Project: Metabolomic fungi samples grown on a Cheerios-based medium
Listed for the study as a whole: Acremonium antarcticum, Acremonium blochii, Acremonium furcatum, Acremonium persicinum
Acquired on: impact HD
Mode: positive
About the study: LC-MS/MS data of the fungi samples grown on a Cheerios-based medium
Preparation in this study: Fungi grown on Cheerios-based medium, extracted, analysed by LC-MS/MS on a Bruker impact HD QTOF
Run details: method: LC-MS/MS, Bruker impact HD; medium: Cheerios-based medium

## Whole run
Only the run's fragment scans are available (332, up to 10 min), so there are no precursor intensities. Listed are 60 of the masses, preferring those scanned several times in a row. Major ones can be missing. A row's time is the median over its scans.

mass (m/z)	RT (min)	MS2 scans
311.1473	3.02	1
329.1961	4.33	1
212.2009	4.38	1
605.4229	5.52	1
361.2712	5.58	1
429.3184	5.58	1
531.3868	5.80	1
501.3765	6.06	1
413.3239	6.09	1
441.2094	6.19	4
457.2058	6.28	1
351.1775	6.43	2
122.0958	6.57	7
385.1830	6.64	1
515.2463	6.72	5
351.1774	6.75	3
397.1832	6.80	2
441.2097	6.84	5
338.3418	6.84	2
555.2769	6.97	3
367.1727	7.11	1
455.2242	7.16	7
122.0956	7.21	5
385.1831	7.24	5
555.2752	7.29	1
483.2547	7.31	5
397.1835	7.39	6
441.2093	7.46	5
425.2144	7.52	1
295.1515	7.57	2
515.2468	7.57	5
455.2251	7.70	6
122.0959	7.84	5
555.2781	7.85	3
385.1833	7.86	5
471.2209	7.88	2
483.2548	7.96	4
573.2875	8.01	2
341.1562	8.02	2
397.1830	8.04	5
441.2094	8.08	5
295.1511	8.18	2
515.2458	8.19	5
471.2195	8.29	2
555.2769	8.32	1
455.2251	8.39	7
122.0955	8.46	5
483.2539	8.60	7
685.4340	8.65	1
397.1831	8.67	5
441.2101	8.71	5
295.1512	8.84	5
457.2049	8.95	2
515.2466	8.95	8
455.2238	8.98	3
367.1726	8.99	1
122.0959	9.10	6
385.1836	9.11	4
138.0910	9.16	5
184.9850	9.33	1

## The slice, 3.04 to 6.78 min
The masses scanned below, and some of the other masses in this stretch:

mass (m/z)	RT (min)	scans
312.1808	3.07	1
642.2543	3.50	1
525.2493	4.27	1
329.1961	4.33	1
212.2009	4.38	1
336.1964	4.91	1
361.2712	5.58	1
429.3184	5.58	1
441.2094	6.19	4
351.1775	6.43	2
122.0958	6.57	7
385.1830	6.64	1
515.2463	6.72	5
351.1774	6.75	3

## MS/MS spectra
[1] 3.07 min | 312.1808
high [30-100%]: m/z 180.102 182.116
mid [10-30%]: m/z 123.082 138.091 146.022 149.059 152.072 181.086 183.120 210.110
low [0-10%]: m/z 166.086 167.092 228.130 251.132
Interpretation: Likely formula C16H25NO5 ([M+H]+, ion C16H26NO5+).
Possible structures for C16H25NO5 [M+H]+ (probability): 0.36 Wasabidienone E, CCC(C)C(=O)OC1(C)C(=O)C(C)=C(OC)C=C1NCCO; 0.08 Phomaligin A, CCC(C)C(=O)C1=C(NCCO)C(C)(O)C(=O)C(C)=C1OC; 0.03 CCCC(=NCCO)C1=C(O)C(C(=O)OC)C(C)(C)CC1=O; 0.53 none of these
Peak formulas, by exact mass: 138.091: C8H12NO+; 149.059: C9H9O2+; 166.086: C9H12NO2+; 167.092: C6H15O5+; 180.102: C10H14NO2+; 182.116: C10H16NO2+; 210.110: C11H16NO3+

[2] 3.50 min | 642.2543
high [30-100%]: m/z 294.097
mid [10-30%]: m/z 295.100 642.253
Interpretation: Formula candidates: C31H41NNaO12+ 0.11. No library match.

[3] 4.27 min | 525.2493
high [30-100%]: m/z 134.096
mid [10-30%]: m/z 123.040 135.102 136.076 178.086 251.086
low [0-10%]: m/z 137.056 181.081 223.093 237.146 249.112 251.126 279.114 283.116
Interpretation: Likely formula C31H32N4O4 ([M+H]+, ion C31H33N4O4+). Likely class: Carboxylic acids and derivatives.
Possible structures for C31H32N4O4 [M+H]+ (probability): 0.39 Miyakamide B1, CC(=O)NC(Cc1ccc(O)cc1)C(=O)N(C)C(Cc1ccccc1)C(=O)NC=Cc1c[nH]c2ccccc12; 0.11 CC(=O)NC(Cc1ccc(O)cc1)C(=O)N(C)C(Cc1ccccc1)C(=O)NC=CC1C=Nc2ccccc21; 0.50 none of these
Peak formulas, by exact mass: 134.096: C9H12N+; 136.076: C8H10NO+; 178.086: C10H12NO2+; 251.086: C20H11+

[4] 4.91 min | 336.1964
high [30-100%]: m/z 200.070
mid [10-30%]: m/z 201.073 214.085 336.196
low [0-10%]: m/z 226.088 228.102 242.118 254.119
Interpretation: Tentatively CC=CC1Oc2c(-c3ccccc3)c[nH]c(=O)c2C2C(C)CCCC12 (C22H25NO2, [M+H]+).
Possible structures for C22H25NO2 [M+H]+ (probability): 0.58 CC=CC1Oc2c(-c3ccccc3)c[nH]c(=O)c2C2C(C)CCCC12; 0.03 CC1CCCC2C=CC(C)C3(C(=O)NC=C(c4ccccc4)C3=O)C12; 0.39 none of these
Peak formulas, by exact mass: 200.070: C12H10NO2+; 214.085: C13H12NO2+; 228.102: C14H14NO2+; 242.118: C15H16NO2+ (loss of C7H10); 336.196: C22H26NO2+ precursor

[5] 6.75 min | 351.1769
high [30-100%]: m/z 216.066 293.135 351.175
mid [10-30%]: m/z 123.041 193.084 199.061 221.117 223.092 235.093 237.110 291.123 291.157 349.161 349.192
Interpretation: Tentative composition C17H28NaO6+. This spectrum alone may not be enough to confirm it.
Peak formulas, by exact mass: 199.061: C9H11O5+; 221.117: C13H17O3+; 235.093: C11H16NaO4+; 291.157: C15H24NaO4+ (loss of C2H4O2); 293.135: C14H22NaO5+ (loss of C3H6O); 351.175: C17H28NaO6+ precursor

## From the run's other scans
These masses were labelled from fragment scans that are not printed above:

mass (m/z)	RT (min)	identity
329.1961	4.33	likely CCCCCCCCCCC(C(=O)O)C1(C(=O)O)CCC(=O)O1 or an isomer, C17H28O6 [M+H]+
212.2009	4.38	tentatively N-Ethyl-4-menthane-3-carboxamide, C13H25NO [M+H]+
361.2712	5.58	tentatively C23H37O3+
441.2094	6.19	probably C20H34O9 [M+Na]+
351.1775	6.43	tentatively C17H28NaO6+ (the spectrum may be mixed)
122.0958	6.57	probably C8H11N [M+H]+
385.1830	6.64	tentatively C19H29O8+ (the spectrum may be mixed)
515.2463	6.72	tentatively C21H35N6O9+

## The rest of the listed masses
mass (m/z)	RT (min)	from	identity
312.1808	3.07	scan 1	probably C16H25NO5 [M+H]+
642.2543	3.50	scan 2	unknown
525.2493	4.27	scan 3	probably C31H32N4O4 [M+H]+
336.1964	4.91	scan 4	tentatively CC=CC1Oc2c(-c3ccccc3)c[nH]c(=O)c2C2C(C)CCCC12, C22H25NO2 [M+H]+
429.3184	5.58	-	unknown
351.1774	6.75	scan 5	tentatively C17H28NaO6+